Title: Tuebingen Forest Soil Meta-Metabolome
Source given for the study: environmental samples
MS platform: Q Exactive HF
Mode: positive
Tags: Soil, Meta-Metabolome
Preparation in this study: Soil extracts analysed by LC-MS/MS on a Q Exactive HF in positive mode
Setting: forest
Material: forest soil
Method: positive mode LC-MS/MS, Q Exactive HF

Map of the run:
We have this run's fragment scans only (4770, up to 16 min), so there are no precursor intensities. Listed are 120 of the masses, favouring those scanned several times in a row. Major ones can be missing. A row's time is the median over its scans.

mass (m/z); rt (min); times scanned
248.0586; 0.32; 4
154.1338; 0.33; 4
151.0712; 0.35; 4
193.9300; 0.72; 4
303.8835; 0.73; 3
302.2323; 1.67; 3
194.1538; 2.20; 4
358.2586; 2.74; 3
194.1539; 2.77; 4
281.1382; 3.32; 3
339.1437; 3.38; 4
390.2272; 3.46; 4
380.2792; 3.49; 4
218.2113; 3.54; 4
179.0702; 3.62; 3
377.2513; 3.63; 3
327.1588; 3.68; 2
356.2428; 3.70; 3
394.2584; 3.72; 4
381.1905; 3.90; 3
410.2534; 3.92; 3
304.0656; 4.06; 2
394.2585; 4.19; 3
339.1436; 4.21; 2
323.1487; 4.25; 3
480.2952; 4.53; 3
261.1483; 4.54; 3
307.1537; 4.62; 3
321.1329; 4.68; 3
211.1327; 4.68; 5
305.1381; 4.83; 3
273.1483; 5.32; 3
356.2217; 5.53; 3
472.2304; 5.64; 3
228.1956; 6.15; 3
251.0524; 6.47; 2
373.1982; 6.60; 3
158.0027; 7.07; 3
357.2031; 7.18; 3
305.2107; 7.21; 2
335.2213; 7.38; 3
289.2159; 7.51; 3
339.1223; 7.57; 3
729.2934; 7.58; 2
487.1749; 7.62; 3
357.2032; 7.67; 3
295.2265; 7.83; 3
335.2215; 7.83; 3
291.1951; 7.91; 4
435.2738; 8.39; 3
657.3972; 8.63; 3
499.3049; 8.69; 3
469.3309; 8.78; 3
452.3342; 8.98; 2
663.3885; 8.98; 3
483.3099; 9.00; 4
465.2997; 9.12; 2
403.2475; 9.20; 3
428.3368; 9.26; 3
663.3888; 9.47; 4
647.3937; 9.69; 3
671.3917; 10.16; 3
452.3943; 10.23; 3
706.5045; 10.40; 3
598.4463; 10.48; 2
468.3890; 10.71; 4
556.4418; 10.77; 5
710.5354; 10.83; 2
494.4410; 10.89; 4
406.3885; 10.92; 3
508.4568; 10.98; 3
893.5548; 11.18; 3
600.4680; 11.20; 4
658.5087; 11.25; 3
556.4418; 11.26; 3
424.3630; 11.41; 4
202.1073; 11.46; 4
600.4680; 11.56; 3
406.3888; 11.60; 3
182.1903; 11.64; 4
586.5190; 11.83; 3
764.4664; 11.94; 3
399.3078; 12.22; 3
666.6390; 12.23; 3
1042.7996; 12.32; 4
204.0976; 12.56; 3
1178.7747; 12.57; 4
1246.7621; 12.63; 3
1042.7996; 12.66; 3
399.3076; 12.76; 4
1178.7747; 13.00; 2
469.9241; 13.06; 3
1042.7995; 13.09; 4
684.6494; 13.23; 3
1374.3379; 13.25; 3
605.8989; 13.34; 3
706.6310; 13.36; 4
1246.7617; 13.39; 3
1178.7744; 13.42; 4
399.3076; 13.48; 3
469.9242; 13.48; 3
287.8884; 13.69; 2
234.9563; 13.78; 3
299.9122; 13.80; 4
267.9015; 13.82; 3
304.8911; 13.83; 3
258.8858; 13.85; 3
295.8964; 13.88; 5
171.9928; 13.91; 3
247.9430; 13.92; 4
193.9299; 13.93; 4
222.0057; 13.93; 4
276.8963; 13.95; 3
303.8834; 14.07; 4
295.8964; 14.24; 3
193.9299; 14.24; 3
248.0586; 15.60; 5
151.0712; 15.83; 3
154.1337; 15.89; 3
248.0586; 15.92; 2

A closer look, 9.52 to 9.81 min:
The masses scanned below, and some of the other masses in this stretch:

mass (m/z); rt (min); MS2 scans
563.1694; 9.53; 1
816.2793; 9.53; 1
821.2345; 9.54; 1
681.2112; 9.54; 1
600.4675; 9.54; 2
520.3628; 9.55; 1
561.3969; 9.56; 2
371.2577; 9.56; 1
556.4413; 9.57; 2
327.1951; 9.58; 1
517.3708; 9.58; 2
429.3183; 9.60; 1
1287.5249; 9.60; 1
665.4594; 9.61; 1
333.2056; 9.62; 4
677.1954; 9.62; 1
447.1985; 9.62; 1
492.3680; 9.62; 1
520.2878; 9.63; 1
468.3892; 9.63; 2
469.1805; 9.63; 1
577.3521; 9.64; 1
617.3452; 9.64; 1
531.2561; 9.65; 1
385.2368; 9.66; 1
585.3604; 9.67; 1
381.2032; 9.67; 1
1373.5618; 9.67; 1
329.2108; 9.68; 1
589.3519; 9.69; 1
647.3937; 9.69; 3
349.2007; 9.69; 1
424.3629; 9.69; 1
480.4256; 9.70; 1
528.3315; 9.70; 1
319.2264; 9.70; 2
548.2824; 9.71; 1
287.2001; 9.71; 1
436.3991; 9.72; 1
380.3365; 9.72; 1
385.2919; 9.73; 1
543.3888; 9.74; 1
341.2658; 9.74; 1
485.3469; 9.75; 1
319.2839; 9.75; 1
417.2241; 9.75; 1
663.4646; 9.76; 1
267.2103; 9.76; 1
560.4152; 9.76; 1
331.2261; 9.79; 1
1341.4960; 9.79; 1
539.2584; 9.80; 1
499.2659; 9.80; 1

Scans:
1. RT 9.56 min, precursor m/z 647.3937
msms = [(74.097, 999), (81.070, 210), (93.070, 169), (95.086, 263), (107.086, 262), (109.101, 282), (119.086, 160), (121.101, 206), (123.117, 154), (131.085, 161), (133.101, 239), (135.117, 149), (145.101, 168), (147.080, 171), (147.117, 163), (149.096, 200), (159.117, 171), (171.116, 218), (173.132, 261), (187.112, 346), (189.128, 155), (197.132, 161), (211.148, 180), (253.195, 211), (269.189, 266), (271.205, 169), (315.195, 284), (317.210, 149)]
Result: Ion formula probably C40H55O7+. This ion alone may not settle the call. Confidence 0.59.
Peaks:
  317.210 = C20H29O3+
  315.195 = C20H27O3+
  271.205 = C19H27O+
  253.195 = C19H25+
  211.148 = C16H19+
  197.132 = C15H17+
  189.128 = C13H17O+
  187.112 = C13H15O+
  147.080 = C10H11O+
  123.117 = C9H15+
  119.086 = C9H11+
  109.101 = C8H13+
  107.086 = C8H11+
  95.086 = C7H11+
  93.070 = C7H9+
  81.070 = C6H9+

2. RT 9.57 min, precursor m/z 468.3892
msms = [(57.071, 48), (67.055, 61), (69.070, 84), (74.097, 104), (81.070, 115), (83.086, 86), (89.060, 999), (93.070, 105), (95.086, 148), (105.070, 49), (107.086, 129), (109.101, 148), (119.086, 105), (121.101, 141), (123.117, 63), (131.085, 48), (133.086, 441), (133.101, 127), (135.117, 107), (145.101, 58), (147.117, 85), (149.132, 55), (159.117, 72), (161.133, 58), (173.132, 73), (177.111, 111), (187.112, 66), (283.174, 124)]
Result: C24H54NO7+; most likely C24H50O7 as [M+NH4]+. No structure assigned. This scan alone may not settle the call. Confidence 0.73.
Peaks:
  283.174 = C12H27O7+
  187.112 = C13H15O+
  161.133 = C12H17+
  149.132 = C11H17+
  123.117 = C9H15+
  119.086 = C9H11+
  109.101 = C8H13+
  107.086 = C8H11+
  105.070 = C8H9+
  95.086 = C7H11+
  93.070 = C7H9+
  83.086 = C6H11+
  81.070 = C6H9+
  69.070 = C5H9+
  67.055 = C5H7+
  57.071 = C4H9+
Ranked candidates for C24H50O7 [M+NH4]+:
  Hexaethylene glycol monododecyl ether, CCCCCCCCCCCCOCCOCCOCCOCCOCCOCCO (0.35)
  something else (0.65)

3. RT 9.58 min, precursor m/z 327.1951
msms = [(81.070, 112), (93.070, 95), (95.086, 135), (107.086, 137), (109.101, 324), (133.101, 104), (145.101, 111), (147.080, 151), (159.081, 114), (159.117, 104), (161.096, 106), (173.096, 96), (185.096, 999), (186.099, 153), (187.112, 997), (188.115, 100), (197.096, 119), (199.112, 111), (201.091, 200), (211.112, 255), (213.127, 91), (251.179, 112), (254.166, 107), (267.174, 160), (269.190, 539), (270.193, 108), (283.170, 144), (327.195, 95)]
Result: Ion formula C21H27O3+; adduct and structure open. Confidence 1.00.
Peaks:
  327.195 = C21H27O3+ (precursor)
  283.170 = C19H23O2+ (C2H4O lost)
  269.190 = C19H25O+ (C2H2O2 lost)
  267.174 = C19H23O+ (C2H4O2 lost)
  254.166 = C18H22O+•
  251.179 = C19H23+ (C2H4O3 lost)
  213.127 = C15H17O+
  211.112 = C15H15O+
  201.091 = C13H13O2+
  199.112 = C14H15O+
  197.096 = C14H13O+
  187.112 = C13H15O+
  185.096 = C13H13O+
  173.096 = C12H13O+
  161.096 = C11H13O+
  159.081 = C11H11O+
  147.080 = C10H11O+
  109.101 = C8H13+
  107.086 = C8H11+
  95.086 = C7H11+
  93.070 = C7H9+
  81.070 = C6H9+

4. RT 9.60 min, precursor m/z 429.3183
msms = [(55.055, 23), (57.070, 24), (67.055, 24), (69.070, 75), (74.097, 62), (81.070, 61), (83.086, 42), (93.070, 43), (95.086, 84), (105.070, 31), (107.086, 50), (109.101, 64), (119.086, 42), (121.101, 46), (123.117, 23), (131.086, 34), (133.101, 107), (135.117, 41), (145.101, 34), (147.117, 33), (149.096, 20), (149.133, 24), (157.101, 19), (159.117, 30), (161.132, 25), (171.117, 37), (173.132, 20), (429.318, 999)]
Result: C22H46NaO6+; most likely C22H46O6 as [M+Na]+. No structure assigned. This ion alone may not settle the call. Confidence 0.93.
Peaks:
  429.318 = C22H46NaO6+ (precursor)
  161.132 = C12H17+
  157.101 = C12H13+
  149.133 = C11H17+
  123.117 = C9H15+
  119.086 = C9H11+
  109.101 = C8H13+
  107.086 = C8H11+
  105.070 = C8H9+
  95.086 = C7H11+
  93.070 = C7H9+
  83.086 = C6H11+
  81.070 = C6H9+
  69.070 = C5H9+
  67.055 = C5H7+
  57.070 = C4H9+
  55.055 = C4H7+

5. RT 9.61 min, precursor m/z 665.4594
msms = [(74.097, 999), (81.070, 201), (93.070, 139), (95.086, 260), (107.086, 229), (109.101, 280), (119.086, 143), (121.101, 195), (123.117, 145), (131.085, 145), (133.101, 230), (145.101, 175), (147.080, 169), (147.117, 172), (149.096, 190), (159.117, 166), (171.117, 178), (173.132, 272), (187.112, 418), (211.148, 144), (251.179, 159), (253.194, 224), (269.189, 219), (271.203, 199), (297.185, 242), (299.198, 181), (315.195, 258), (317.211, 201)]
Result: Small ions: 123.117 C9H15+, 119.086 C9H11+, 109.101 C8H13+, 107.086 C8H11+, 95.086 C7H11+, 93.070 C7H9+. No confident formula. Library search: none.

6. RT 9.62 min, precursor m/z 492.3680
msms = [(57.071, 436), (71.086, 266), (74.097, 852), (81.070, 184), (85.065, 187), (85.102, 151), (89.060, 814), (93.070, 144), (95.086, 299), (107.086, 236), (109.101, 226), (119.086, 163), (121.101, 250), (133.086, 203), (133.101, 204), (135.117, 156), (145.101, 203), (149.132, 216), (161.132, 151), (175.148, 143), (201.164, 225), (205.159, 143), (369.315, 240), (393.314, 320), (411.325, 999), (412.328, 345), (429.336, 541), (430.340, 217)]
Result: Ion formula C29H50NO5+; adduct and structure open. Confidence 1.00.
Peaks:
  429.336 = C28H45O3+ (CH5NO2 lost)
  411.325 = C28H43O2+
  393.314 = C28H41O+
  369.315 = C26H41O+
  205.159 = C14H21O+
  201.164 = C15H21+
  175.148 = C13H19+
  161.132 = C12H17+
  149.132 = C11H17+
  119.086 = C9H11+
  109.101 = C8H13+
  107.086 = C8H11+
  95.086 = C7H11+
  93.070 = C7H9+
  85.102 = C6H13+
  85.065 = C5H9O+
  81.070 = C6H9+
  71.086 = C5H11+
  57.071 = C4H9+

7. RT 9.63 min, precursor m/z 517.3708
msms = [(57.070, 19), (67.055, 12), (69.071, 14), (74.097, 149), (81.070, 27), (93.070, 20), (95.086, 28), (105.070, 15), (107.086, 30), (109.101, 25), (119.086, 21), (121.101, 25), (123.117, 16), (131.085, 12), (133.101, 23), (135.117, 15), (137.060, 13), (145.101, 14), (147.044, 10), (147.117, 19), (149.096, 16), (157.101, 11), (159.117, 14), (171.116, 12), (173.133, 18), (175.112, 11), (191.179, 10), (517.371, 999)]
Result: C26H54NaO8+; most likely C26H54O8 as [M+Na]+. No structure assigned. This ion alone may not settle the call. Confidence 0.82.
Peaks:
  517.371 = C26H54NaO8+ (precursor)
  191.179 = C14H23+
  175.112 = C12H15O+
  157.101 = C12H13+
  147.044 = C9H7O2+
  137.060 = C8H9O2+
  123.117 = C9H15+
  119.086 = C9H11+
  109.101 = C8H13+
  107.086 = C8H11+
  105.070 = C8H9+
  95.086 = C7H11+
  93.070 = C7H9+
  81.070 = C6H9+
  69.071 = C5H9+
  67.055 = C5H7+
  57.070 = C4H9+

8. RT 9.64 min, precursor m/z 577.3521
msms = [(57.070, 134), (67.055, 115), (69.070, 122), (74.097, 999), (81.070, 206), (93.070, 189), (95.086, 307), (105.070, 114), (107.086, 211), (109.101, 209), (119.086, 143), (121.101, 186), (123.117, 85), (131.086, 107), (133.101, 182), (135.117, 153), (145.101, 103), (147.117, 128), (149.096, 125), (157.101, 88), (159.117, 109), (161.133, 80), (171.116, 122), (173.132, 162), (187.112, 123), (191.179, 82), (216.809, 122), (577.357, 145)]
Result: Small ions: 161.133 C12H17+, 123.117 C9H15+, 119.086 C9H11+, 109.101 C8H13+, 107.086 C8H11+, 105.070 C8H9+, 95.086 C7H11+, 93.070 C7H9+, 81.070 C6H9+. No confident formula. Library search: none.

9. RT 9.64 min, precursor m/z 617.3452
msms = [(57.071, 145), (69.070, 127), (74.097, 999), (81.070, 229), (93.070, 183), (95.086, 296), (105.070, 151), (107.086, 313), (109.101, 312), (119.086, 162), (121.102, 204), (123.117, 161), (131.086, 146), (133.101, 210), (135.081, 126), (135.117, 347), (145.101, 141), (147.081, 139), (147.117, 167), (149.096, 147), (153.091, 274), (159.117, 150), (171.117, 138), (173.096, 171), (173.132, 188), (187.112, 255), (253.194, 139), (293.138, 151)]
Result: Small ions: 135.081 C9H11O+, 123.117 C9H15+, 119.086 C9H11+, 109.101 C8H13+, 107.086 C8H11+, 105.070 C8H9+, 95.086 C7H11+, 93.070 C7H9+, 81.070 C6H9+. No confident formula. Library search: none.

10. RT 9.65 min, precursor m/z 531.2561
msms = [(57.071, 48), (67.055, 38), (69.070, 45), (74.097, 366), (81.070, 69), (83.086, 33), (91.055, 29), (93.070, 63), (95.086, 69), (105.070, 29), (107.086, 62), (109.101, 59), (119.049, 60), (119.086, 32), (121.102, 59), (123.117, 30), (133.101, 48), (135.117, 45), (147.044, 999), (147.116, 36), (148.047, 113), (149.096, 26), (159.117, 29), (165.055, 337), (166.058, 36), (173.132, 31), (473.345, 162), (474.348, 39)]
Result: Small ions: 109.101 C8H13+, 107.086 C8H11+, 95.086 C7H11+, 93.070 C7H9+. No confident formula. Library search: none.

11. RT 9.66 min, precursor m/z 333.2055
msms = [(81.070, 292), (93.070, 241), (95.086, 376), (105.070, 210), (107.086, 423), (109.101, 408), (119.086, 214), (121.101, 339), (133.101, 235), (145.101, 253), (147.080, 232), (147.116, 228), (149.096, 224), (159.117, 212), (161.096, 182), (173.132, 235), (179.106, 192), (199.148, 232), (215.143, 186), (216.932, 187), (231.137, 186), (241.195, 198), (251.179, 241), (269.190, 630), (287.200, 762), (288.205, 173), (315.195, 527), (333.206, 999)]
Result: Ion formula C20H29O4+; adduct and structure open. Confidence 1.00.
Peaks:
  333.206 = C20H29O4+ (precursor)
  315.195 = C20H27O3+ (H2O lost)
  287.200 = C19H27O2+ (CH2O2 lost)
  269.190 = C19H25O+ (CH2O2 + H2O lost)
  251.179 = C19H23+
  241.195 = C18H25+ (C2H4O4 lost)
  231.137 = C15H19O2+
  215.143 = C15H19O+
  199.148 = C15H19+
  179.106 = C11H15O2+
  161.096 = C11H13O+
  147.080 = C10H11O+
  119.086 = C9H11+
  109.101 = C8H13+
  107.086 = C8H11+
  105.070 = C8H9+
  95.086 = C7H11+
  93.070 = C7H9+
  81.070 = C6H9+

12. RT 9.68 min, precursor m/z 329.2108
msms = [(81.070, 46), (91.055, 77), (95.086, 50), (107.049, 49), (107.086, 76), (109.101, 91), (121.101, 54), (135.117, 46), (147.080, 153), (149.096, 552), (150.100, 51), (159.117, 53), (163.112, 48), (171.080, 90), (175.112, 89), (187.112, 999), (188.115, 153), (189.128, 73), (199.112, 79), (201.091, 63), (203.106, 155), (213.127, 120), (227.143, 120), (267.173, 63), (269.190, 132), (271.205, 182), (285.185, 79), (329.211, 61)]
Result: Ion formula C21H29O3+; adduct and structure open. Confidence 1.00.
Peaks:
  329.211 = C21H29O3+ (precursor)
  285.185 = C19H25O2+ (C2H4O lost)
  271.205 = C19H27O+ (C2H2O2 lost)
  269.190 = C19H25O+ (C2H4O2 lost)
  227.143 = C16H19O+
  213.127 = C15H17O+
  203.106 = C13H15O2+
  201.091 = C13H13O2+
  199.112 = C14H15O+
  189.128 = C13H17O+
  187.112 = C13H15O+
  175.112 = C12H15O+
  171.080 = C12H11O+
  163.112 = C11H15O+
  147.080 = C10H11O+
  109.101 = C8H13+
  107.086 = C8H11+
  107.049 = C7H7O+
  95.086 = C7H11+
  91.055 = C7H7+
  81.070 = C6H9+

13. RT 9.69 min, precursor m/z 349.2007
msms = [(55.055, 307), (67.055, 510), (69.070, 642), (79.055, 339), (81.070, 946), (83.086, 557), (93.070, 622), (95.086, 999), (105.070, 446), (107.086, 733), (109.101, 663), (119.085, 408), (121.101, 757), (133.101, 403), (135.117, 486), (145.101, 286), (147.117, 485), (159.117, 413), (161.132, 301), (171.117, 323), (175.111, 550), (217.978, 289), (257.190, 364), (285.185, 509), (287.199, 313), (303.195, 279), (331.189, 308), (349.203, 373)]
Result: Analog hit: 7-ethenyl-1,4a,7-trimethyl-6-oxo-2,3,4,8,8a,9,10,10a-octahydrophenanthrene-1-carboxylic acid | C=CC1(C)CC2CCC3C(C)(C(=O)O)CCCC3(C)C2=CC1=O | [M+H]+ | delta +31.9898 | +O2. (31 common, 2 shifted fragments) That gives C20H28O5 ([M+H]+). The formula is firmer than the structure.
Peaks:
  349.203 = C20H29O5+ (precursor)
  303.195 = C19H27O3+ (CH2O2 lost)
  285.185 = C19H25O2+ (CH2O2 + H2O lost)
  175.111 = C12H15O+
  161.132 = C12H17+
  119.085 = C9H11+
  109.101 = C8H13+
  107.086 = C8H11+
  105.070 = C8H9+
  95.086 = C7H11+
  93.070 = C7H9+
  81.070 = C6H9+
  79.055 = C6H7+
  69.070 = C5H9+
  67.055 = C5H7+

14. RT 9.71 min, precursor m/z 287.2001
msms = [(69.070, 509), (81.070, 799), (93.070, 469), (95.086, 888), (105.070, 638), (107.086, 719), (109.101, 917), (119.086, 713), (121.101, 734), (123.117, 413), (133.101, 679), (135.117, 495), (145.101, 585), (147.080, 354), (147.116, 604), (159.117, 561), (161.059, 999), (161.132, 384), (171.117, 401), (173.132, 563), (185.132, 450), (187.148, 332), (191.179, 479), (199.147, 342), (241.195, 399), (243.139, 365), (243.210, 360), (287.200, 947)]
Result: Ion formula C19H27O2+; adduct and structure open. Confidence 1.00.
Peaks:
  287.200 = C19H27O2+ (precursor)
  243.210 = C18H27+ (CO2 lost)
  243.139 = C16H19O2+ (C3H8 lost)
  241.195 = C18H25+ (CH2O2 lost)
  199.147 = C15H19+ (C4H8O2 lost)
  191.179 = C14H23+ (C5H4O2 lost)
  187.148 = C14H19+
  185.132 = C14H17+
  161.132 = C12H17+
  161.059 = C10H9O2+
  147.080 = C10H11O+
  123.117 = C9H15+
  119.086 = C9H11+
  109.101 = C8H13+
  107.086 = C8H11+
  105.070 = C8H9+
  95.086 = C7H11+
  93.070 = C7H9+
  81.070 = C6H9+
  69.070 = C5H9+

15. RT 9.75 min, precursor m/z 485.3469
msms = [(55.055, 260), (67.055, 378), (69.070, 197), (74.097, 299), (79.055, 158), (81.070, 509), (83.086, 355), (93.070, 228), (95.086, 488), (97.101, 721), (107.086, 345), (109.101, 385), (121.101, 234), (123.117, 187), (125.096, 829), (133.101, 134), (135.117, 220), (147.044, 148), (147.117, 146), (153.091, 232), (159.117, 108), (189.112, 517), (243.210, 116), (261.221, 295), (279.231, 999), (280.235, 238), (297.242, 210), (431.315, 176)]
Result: C27H49O7+; most likely C27H48O7 as [M+H]+. No structure assigned. Confidence 0.76.
Peaks:
  431.315 = C27H43O4+ (3 H2O lost)
  297.242 = C18H33O3+
  279.231 = C18H31O2+
  261.221 = C18H29O+
  243.210 = C18H27+
  189.112 = C9H17O4+
  153.091 = C9H13O2+
  147.044 = C9H7O2+
  125.096 = C8H13O+
  123.117 = C9H15+
  109.101 = C8H13+
  107.086 = C8H11+
  97.101 = C7H13+
  95.086 = C7H11+
  93.070 = C7H9+
  83.086 = C6H11+
  81.070 = C6H9+
  79.055 = C6H7+
  69.070 = C5H9+
  67.055 = C5H7+
  55.055 = C4H7+

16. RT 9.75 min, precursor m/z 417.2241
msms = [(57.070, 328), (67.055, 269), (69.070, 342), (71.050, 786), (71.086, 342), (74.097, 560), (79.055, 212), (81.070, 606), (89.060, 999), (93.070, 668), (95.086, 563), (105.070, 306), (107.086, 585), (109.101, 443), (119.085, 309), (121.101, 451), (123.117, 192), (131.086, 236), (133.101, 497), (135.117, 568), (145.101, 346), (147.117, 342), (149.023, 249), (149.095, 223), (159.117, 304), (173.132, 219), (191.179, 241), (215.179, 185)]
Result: C22H34NaO6+; most likely C22H34O6 as [M+Na]+. No structure assigned. This scan alone may not settle the call. Confidence 0.73.
Peaks:
  215.179 = C16H23+
  191.179 = C14H23+
  149.023 = C8H5O3+
  123.117 = C9H15+
  119.085 = C9H11+
  109.101 = C8H13+
  107.086 = C8H11+
  105.070 = C8H9+
  95.086 = C7H11+
  93.070 = C7H9+
  81.070 = C6H9+
  79.055 = C6H7+
  71.086 = C5H11+
  71.050 = C4H7O+
  69.070 = C5H9+
  67.055 = C5H7+
  57.070 = C4H9+

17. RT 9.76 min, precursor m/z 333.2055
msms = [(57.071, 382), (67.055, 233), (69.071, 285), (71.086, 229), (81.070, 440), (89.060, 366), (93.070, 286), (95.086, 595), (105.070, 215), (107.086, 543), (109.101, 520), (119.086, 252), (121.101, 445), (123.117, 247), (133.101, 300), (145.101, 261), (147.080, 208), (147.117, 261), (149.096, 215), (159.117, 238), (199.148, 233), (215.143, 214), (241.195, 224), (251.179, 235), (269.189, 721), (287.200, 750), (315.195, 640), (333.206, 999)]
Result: Ion formula C20H29O4+; adduct and structure open. Confidence 1.00.
Peaks:
  333.206 = C20H29O4+ (precursor)
  315.195 = C20H27O3+ (H2O lost)
  287.200 = C19H27O2+ (CH2O2 lost)
  269.189 = C19H25O+ (CH2O2 + H2O lost)
  251.179 = C19H23+
  241.195 = C18H25+ (C2H4O4 lost)
  215.143 = C15H19O+
  199.148 = C15H19+
  147.080 = C10H11O+
  123.117 = C9H15+
  119.086 = C9H11+
  109.101 = C8H13+
  107.086 = C8H11+
  105.070 = C8H9+
  95.086 = C7H11+
  93.070 = C7H9+
  81.070 = C6H9+
  71.086 = C5H11+
  69.071 = C5H9+
  67.055 = C5H7+
  57.071 = C4H9+

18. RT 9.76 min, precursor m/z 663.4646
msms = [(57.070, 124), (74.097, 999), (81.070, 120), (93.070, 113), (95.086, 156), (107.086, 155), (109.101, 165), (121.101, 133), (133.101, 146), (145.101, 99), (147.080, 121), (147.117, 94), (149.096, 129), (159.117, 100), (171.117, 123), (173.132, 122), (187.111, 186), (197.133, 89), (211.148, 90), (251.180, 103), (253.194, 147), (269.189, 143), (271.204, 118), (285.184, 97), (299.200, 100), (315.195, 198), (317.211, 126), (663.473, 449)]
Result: Ion formula probably C33H68NaO11+. This ion alone may not settle the call. Confidence 0.69.
Peaks:
  663.473 = C33H68NaO11+ (precursor)
  317.211 = C20H29O3+
  315.195 = C20H27O3+
  299.200 = C20H27O2+
  253.194 = C19H25+
  251.180 = C19H23+
  211.148 = C16H19+
  197.133 = C15H17+
  187.111 = C13H15O+
  147.080 = C10H11O+
  109.101 = C8H13+
  107.086 = C8H11+
  95.086 = C7H11+
  93.070 = C7H9+
  81.070 = C6H9+
  57.070 = C4H9+

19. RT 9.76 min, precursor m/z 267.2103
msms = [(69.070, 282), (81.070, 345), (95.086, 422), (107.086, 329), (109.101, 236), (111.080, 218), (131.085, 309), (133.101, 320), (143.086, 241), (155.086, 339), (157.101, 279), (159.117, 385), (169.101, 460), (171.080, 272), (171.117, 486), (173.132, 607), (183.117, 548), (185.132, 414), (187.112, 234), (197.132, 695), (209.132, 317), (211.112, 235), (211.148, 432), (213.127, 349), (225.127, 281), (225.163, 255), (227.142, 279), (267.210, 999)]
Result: Ion formula probably C20H27+. Confidence 0.84.
Peaks:
  267.210 = C20H27+ (precursor)
  225.163 = C17H21+ (C3H6 lost)
  211.148 = C16H19+ (C4H8 lost)
  209.132 = C16H17+ (C4H10 lost)
  197.132 = C15H17+ (C5H10 lost)
  185.132 = C14H17+ (C6H10 lost)
  183.117 = C14H15+ (C6H12 lost)
  169.101 = C13H13+ (C7H14 lost)
  157.101 = C12H13+
  155.086 = C12H11+
  143.086 = C11H11+
  109.101 = C8H13+
  107.086 = C8H11+
  95.086 = C7H11+
  81.070 = C6H9+
  69.070 = C5H9+

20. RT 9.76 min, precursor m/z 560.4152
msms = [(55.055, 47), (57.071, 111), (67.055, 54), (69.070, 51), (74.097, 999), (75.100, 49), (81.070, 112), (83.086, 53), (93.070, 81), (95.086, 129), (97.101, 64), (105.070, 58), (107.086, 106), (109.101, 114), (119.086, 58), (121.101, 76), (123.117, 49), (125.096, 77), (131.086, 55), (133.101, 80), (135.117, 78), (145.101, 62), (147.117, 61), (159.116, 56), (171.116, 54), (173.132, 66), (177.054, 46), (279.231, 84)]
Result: Ion formula probably C30H58NO8+. The call may need more than this one scan. Confidence 0.67.
Peaks:
  279.231 = C18H31O2+
  177.054 = C10H9O3+
  125.096 = C8H13O+
  123.117 = C9H15+
  119.086 = C9H11+
  109.101 = C8H13+
  107.086 = C8H11+
  105.070 = C8H9+
  97.101 = C7H13+
  95.086 = C7H11+
  93.070 = C7H9+
  83.086 = C6H11+
  81.070 = C6H9+
  69.070 = C5H9+
  67.055 = C5H7+
  57.071 = C4H9+
  55.055 = C4H7+

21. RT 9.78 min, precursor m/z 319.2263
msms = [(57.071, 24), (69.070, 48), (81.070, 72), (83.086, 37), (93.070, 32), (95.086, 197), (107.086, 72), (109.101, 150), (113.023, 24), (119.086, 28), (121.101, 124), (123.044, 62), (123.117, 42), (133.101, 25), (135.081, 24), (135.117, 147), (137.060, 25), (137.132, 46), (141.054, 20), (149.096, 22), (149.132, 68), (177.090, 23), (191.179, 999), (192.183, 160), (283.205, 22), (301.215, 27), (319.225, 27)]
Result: Ion formula C20H31O3+; adduct and structure open. Confidence 1.00.
Peaks:
  319.225 = C20H31O3+ (precursor)
  191.179 = C14H23+
  149.132 = C11H17+
  137.132 = C10H17+
  123.117 = C9H15+
  123.044 = C7H7O2+
  109.101 = C8H13+
  107.086 = C8H11+
  95.086 = C7H11+
  81.070 = C6H9+
  69.070 = C5H9+

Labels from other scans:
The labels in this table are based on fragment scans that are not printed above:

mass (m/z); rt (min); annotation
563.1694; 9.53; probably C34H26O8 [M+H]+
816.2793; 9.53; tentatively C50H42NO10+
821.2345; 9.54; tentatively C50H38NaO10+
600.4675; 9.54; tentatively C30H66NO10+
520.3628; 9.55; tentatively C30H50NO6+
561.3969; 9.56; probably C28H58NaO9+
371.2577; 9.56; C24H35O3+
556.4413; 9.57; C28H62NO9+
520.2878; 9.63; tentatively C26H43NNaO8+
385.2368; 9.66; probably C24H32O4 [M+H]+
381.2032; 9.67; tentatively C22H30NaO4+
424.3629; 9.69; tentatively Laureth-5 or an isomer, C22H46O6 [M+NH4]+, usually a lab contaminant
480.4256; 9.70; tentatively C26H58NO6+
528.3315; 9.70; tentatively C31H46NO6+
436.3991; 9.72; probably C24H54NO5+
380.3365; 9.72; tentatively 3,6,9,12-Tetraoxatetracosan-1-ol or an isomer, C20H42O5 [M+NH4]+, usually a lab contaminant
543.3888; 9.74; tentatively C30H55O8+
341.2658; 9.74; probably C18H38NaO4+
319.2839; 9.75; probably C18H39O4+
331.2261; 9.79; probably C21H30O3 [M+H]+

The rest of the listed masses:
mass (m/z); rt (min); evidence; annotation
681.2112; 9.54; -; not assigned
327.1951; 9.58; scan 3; C21H27O3+
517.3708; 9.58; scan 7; probably C26H54O8 [M+Na]+
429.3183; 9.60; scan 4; probably C22H46O6 [M+Na]+
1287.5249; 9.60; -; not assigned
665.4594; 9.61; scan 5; not assigned
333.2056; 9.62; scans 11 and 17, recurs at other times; C20H29O4+ (perhaps background, or a peak's tail)
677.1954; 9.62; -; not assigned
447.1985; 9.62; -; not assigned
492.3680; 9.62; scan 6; C29H50NO5+
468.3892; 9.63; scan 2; probably C24H50O7 [M+NH4]+
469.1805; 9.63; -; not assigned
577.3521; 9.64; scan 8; not assigned
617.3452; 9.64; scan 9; not assigned
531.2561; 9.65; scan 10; not assigned
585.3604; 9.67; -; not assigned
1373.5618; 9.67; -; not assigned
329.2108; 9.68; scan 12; C21H29O3+
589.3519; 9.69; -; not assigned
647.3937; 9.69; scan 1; tentatively C40H55O7+
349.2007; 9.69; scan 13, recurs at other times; probably C20H28O5 [M+H]+ (perhaps background, or a peak's tail)
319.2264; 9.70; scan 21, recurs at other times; C20H31O3+ (perhaps background, or a peak's tail)
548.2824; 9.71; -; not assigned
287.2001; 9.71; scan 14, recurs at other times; C19H27O2+ (perhaps background, or a peak's tail)
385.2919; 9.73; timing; probably [M+Na]+ of the molecule that gives 380.3365 (tentatively 3,6,9,12-Tetraoxatetracosan-1-ol or an isomer), usually a lab contaminant
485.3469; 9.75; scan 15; probably C27H48O7 [M+H]+
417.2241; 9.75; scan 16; probably C22H34O6 [M+Na]+
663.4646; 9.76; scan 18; tentatively C33H68NaO11+
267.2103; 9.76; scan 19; tentatively C20H27+
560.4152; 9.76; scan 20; tentatively C30H58NO8+
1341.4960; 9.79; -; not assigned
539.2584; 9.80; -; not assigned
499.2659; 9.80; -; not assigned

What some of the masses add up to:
- At 9.72 min, 2 masses probably come from one molecule, tentatively 3,6,9,12-Tetraoxatetracosan-1-ol or an isomer (C20H42O5), usually a lab contaminant: 380.3365 [M+NH4]+ and 385.2919 [M+Na]+.